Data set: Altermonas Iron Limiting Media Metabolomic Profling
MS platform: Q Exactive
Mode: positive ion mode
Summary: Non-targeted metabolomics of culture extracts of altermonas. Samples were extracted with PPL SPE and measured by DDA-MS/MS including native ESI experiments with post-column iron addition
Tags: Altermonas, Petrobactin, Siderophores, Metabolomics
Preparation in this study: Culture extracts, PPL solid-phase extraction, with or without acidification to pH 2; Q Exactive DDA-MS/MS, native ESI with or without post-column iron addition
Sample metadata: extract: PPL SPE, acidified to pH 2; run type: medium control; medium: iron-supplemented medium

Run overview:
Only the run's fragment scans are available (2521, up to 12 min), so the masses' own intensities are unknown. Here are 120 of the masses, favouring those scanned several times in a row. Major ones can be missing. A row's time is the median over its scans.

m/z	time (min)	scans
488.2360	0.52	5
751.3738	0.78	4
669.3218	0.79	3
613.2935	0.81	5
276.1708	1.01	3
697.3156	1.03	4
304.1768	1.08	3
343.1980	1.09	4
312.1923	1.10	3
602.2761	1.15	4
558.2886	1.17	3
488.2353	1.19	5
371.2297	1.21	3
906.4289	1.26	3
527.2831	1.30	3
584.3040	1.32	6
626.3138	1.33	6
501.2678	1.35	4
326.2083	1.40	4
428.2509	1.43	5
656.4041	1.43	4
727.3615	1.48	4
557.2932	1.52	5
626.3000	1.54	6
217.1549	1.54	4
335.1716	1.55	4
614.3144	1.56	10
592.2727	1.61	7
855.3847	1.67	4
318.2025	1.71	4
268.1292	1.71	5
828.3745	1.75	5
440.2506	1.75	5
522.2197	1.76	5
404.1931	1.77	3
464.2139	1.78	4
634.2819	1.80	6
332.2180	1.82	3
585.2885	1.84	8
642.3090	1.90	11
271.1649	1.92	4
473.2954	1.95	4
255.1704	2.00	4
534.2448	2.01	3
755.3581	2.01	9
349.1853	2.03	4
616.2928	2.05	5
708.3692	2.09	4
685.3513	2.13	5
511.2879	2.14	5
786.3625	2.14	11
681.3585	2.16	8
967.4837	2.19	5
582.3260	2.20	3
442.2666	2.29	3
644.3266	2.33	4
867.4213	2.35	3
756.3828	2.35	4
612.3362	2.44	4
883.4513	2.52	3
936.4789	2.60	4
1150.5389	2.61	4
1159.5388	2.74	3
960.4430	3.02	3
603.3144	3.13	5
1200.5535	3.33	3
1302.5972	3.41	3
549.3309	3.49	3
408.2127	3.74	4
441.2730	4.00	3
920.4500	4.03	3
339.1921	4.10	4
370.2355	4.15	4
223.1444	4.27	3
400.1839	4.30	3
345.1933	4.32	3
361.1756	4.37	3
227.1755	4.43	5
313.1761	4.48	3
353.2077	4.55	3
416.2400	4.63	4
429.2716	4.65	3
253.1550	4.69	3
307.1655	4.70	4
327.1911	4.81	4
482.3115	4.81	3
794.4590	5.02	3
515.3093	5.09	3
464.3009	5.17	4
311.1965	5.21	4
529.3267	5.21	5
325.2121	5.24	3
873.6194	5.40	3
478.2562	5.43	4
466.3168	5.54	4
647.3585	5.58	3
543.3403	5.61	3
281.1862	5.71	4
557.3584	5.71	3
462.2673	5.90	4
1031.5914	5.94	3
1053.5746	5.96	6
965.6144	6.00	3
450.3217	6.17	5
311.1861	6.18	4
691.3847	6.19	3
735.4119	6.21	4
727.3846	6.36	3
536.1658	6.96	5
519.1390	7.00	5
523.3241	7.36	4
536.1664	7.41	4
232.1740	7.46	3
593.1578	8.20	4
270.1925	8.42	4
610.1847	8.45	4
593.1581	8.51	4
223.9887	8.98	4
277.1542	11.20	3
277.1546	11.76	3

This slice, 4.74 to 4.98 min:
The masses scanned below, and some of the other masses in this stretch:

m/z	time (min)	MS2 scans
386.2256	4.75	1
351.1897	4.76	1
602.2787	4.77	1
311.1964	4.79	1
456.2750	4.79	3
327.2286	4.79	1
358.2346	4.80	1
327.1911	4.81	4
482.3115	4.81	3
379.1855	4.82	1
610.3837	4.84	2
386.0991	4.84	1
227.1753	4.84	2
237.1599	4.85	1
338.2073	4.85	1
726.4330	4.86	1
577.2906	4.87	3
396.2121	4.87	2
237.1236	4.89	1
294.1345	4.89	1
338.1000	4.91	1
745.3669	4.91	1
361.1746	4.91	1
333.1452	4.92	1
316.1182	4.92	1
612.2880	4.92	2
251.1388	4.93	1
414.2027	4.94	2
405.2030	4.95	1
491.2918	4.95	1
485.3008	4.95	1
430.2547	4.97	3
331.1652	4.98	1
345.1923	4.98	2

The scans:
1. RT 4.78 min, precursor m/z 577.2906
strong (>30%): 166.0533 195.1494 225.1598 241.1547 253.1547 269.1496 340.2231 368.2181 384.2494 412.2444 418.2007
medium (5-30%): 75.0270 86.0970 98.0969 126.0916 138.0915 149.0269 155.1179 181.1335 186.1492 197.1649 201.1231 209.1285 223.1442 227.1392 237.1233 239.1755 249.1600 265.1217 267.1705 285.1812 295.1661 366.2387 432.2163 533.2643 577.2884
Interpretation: Candidate ion formulas, none certain: C33H41N2O7+, score 0.16. Low-mass fragments fit 155.1179 C8H15N2O+, 138.0915 C8H12NO+, 126.0916 C7H12NO+, 98.0969 C6H12N+, 86.0970 C5H12N+.

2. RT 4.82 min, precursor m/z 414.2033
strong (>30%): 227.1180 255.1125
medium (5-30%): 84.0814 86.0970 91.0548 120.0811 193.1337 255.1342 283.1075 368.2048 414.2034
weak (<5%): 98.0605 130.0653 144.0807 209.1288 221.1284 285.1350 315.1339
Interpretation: C22H28N3O5+; most likely C22H27N3O5 as [M+H]+. No structure assigned. Likely class: Carboxylic acids and derivatives.
Peak formulas, by exact mass:
414.2034: C22H28N3O5+ precursor
283.1075: C16H15N2O3+
255.1342: C12H19N2O4+
255.1125: C15H15N2O2+
227.1180: C14H15N2O+
221.1284: C12H17N2O2+
193.1337: C11H17N2O+
120.0811: C8H10N+
91.0548: C7H7+
86.0970: C5H12N+
84.0814: C5H10N+

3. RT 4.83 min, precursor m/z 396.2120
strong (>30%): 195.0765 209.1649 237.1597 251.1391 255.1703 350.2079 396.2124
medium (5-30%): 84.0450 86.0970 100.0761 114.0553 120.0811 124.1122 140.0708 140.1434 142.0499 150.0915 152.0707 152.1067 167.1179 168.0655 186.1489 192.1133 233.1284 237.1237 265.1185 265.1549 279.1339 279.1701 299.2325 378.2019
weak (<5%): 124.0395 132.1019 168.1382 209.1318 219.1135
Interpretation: Candidate ion formulas, none certain: C19H30N3O6+, score 0.46. Losses from the precursor: H2O to 378.2019. Low-mass fragments fit 168.0655 C8H10NO3+, 167.1179 C9H15N2O+, 152.0707 C8H10NO2+, 150.0915 C9H12NO+, 142.0499 C6H8NO3+, 140.1434 C9H18N+, 140.0708 C7H10NO2+, 124.1122 C8H14N+, 120.0811 C8H10N+, 114.0553 C5H8NO2+, 100.0761 C5H10NO+, 86.0970 C5H12N+, 84.0450 C4H6NO+.

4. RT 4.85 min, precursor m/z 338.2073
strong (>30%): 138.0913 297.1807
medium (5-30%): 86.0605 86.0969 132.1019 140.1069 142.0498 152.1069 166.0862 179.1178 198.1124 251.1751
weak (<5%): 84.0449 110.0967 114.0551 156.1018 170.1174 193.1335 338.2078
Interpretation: Composition C17H28N3O4+; not identified further. Another ion of the same compound would help confirm this.
Peak formulas, by exact mass:
338.2078: C17H28N3O4+ precursor
297.1807: C15H25N2O4+
251.1751: C14H23N2O2+
198.1124: C10H16NO3+
179.1178: C10H15N2O+
170.1174: C9H16NO2+
166.0862: C9H12NO2+
156.1018: C8H14NO2+
152.1069: C9H14NO+
142.0498: C6H8NO3+
140.1069: C8H14NO+
138.0913: C8H12NO+
132.1019: C6H14NO2+
110.0967: C7H12N+
86.0969: C5H12N+
86.0605: C4H8NO+

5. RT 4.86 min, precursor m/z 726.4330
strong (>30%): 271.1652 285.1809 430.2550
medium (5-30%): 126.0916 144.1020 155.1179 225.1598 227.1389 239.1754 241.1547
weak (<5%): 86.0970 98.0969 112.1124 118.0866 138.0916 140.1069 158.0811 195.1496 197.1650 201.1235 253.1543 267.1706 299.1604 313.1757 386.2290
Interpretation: Candidate ion formulas, none certain: C40H60N3O9+, score 0.11. Low-mass fragments fit 155.1179 C8H15N2O+, 144.1020 C7H14NO2+, 126.0916 C7H12NO+.

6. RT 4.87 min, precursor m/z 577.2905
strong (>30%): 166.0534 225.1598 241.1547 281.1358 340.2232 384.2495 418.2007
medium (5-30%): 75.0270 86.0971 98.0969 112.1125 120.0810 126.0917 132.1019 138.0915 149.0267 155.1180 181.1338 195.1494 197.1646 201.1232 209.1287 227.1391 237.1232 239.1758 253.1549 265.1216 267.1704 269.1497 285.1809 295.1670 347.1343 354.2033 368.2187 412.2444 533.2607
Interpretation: Candidate ion formulas, none certain: C33H41N2O7+, score 0.13. Low-mass fragments fit 155.1180 C8H15N2O+, 138.0915 C8H12NO+, 132.1019 C6H14NO2+, 126.0917 C7H12NO+, 120.0810 C8H10N+, 112.1125 C7H14N+, 98.0969 C6H12N+, 86.0971 C5H12N+.

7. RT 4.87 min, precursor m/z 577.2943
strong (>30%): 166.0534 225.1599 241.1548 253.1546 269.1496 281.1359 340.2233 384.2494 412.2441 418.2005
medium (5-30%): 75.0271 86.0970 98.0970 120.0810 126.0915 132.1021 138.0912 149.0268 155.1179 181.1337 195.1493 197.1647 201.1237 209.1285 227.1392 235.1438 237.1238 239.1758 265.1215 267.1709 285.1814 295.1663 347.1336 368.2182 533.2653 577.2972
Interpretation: Candidate ion formulas, none certain: C30H45N2O7S+, score 0.25. Low-mass fragments fit 155.1179 C8H15N2O+, 138.0912 C8H12NO+, 132.1021 C6H14NO2+, 126.0915 C7H12NO+, 120.0810 C8H10N+, 98.0970 C6H12N+, 86.0970 C5H12N+.

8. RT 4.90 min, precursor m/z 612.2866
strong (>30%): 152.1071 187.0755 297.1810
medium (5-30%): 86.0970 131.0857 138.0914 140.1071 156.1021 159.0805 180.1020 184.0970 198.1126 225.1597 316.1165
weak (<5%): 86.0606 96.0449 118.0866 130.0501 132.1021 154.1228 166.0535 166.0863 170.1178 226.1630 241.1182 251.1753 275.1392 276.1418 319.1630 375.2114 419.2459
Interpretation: Low-mass fragments fit 156.1021 C8H14NO2+, 152.1071 C9H14NO+, 140.1071 C8H14NO+, 138.0914 C8H12NO+, 131.0857 C10H11+, 86.0970 C5H12N+.

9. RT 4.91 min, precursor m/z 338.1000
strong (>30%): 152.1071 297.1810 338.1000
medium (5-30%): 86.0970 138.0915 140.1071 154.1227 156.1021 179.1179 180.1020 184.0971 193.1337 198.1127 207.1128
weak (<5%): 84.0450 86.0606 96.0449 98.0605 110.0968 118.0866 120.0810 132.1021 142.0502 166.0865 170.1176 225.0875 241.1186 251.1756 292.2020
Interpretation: Composition C17H17NNaO5+; not identified further. Another ion of the same compound would help confirm this.

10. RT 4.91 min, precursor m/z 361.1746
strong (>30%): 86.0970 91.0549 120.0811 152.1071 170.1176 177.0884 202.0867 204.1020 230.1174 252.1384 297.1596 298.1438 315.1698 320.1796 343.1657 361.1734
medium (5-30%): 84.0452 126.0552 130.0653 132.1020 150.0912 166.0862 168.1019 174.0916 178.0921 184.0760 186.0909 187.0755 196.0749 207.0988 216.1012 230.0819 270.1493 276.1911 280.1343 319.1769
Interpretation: Candidate ion formulas, none certain: C19H25N2O5+, score 0.49. Losses from the precursor: CH2O2 to 315.1698, CH2O2 + H2O to 297.1596. Low-mass fragments fit 170.1176 C9H16NO2+, 152.1071 C9H14NO+, 132.1020 C6H14NO2+, 130.0653 C9H8N+, 126.0552 C6H8NO2+, 120.0811 C8H10N+, 91.0549 C7H7+, 86.0970 C5H12N+, 84.0452 C4H6NO+.

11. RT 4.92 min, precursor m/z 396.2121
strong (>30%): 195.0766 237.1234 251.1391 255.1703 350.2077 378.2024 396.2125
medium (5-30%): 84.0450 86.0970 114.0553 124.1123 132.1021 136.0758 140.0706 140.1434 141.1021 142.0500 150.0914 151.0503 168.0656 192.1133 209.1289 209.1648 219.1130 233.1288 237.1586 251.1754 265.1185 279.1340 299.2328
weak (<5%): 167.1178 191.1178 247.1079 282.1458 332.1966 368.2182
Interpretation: Candidate ion formulas, none certain: C19H30N3O6+, score 0.54. Top candidate: [M+H]+ of C19H29N3O6. If C19H30N3O6+: assigned product ions: 378.2024 C19H28N3O5+, 368.2182 C18H30N3O5+, 350.2077 C18H28N3O4+, 332.1966 C18H26N3O3+, 282.1458 C13H20N3O4+, 279.1340 C14H19N2O4+, 265.1185 C13H17N2O4+, 255.1703 C13H23N2O3+, 251.1754 C14H23N2O2+, 251.1391 C13H19N2O3+, 247.1079 C13H15N2O3+, 237.1234 C12H17N2O3+, 233.1288 C13H17N2O2+, 219.1130 C12H15N2O2+, 209.1648 C12H21N2O+, 209.1289 C11H17N2O2+, 195.0766 C9H11N2O3+, 192.1133 C10H14N3O+, 191.1178 C11H15N2O+, 168.0656 C8H10NO3+, 167.1178 C9H15N2O+, 151.0503 C7H7N2O2+, 150.0914 C9H12NO+, 142.0500 C6H8NO3+, 141.1021 C7H13N2O+, 140.1434 C9H18N+, 140.0706 C7H10NO2+, 136.0758 C8H10NO+, 132.1021 C6H14NO2+, 124.1123 C8H14N+, 114.0553 C5H8NO2+, 86.0970 C5H12N+, 84.0450 C4H6NO+. Losses from the precursor: H2O to 378.2024, CH2O2 to 350.2077.

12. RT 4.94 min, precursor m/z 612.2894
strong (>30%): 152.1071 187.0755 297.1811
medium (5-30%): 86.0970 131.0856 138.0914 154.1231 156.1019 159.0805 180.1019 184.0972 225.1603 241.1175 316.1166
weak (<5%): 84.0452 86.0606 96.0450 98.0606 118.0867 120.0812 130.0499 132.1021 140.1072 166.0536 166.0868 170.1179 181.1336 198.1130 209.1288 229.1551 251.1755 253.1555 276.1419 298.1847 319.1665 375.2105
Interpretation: Low-mass fragments fit 156.1019 C8H14NO2+, 154.1231 C9H16NO+, 152.1071 C9H14NO+, 138.0914 C8H12NO+, 131.0856 C10H11+, 86.0970 C5H12N+.

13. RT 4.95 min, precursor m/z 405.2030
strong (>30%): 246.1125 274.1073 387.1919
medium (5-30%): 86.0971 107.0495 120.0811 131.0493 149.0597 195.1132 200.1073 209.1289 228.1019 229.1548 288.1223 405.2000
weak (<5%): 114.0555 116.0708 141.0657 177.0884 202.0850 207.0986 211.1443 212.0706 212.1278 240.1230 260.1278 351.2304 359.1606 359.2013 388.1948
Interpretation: Best ion formula, uncertain: C21H29N2O6+.
Peak formulas, by exact mass:
405.2000: C21H29N2O6+ precursor
387.1919: C21H27N2O5+
288.1223: C16H18NO4+
274.1073: C15H16NO4+
260.1278: C15H18NO3+
246.1125: C14H16NO3+
229.1548: C11H21N2O3+
228.1019: C14H14NO2+
209.1289: C11H17N2O2+
200.1073: C13H14NO+
195.1132: C10H15N2O2+
149.0597: C9H9O2+
141.0657: C6H9N2O2+
131.0493: C9H7O+
120.0811: C8H10N+
114.0555: C5H8NO2+
107.0495: C7H7O+
86.0971: C5H12N+

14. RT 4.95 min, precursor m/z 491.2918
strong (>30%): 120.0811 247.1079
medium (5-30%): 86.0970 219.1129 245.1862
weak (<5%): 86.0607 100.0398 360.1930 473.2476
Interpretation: Candidate ion formulas, none certain: C30H39N2O4+, score 0.16. Low-mass fragments fit 120.0811 C8H10N+, 86.0970 C5H12N+.

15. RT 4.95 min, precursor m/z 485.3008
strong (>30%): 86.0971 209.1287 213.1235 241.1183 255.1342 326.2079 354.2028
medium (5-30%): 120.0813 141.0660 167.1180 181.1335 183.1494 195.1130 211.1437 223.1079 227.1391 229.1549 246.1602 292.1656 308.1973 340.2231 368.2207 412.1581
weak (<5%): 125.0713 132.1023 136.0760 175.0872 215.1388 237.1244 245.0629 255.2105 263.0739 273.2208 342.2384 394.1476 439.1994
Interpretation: Candidate ion formulas, none certain: C28H41N2O5+, score 0.34. Low-mass fragments fit 167.1180 C9H15N2O+, 141.0660 C6H9N2O2+, 120.0813 C8H10N+, 86.0971 C5H12N+.

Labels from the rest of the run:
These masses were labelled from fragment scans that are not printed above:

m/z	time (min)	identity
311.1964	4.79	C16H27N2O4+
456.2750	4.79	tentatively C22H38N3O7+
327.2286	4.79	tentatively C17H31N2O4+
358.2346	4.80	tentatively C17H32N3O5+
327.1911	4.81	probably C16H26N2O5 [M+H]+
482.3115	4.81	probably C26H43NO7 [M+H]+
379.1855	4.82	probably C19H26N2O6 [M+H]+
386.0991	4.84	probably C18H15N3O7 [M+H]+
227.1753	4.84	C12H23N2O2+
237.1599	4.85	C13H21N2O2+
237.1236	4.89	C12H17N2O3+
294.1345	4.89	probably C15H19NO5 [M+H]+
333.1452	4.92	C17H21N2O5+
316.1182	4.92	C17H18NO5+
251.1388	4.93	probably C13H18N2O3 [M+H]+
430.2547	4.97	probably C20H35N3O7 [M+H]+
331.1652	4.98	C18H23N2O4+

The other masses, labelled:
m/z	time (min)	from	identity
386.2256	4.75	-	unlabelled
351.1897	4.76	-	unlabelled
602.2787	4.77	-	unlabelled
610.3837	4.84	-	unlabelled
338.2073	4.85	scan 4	probably C17H28N3O4+
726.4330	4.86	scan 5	unlabelled
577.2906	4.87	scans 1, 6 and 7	unlabelled
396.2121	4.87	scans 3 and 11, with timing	probably [M+NH4]+ of the molecule that gives 379.1855 (C19H26N2O6)
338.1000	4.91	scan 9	probably C17H17NNaO5+
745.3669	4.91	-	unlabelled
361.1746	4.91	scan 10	unlabelled
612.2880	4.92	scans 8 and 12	unlabelled
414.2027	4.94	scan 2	probably C22H27N3O5 [M+H]+
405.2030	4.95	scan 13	tentatively C21H29N2O6+
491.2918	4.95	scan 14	unlabelled
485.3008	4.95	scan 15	unlabelled
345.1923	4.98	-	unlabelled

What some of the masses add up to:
- At 4.82 min, 2 masses probably come from one molecule, C19H26N2O6: 379.1855 [M+H]+ and 396.2121 [M+NH4]+.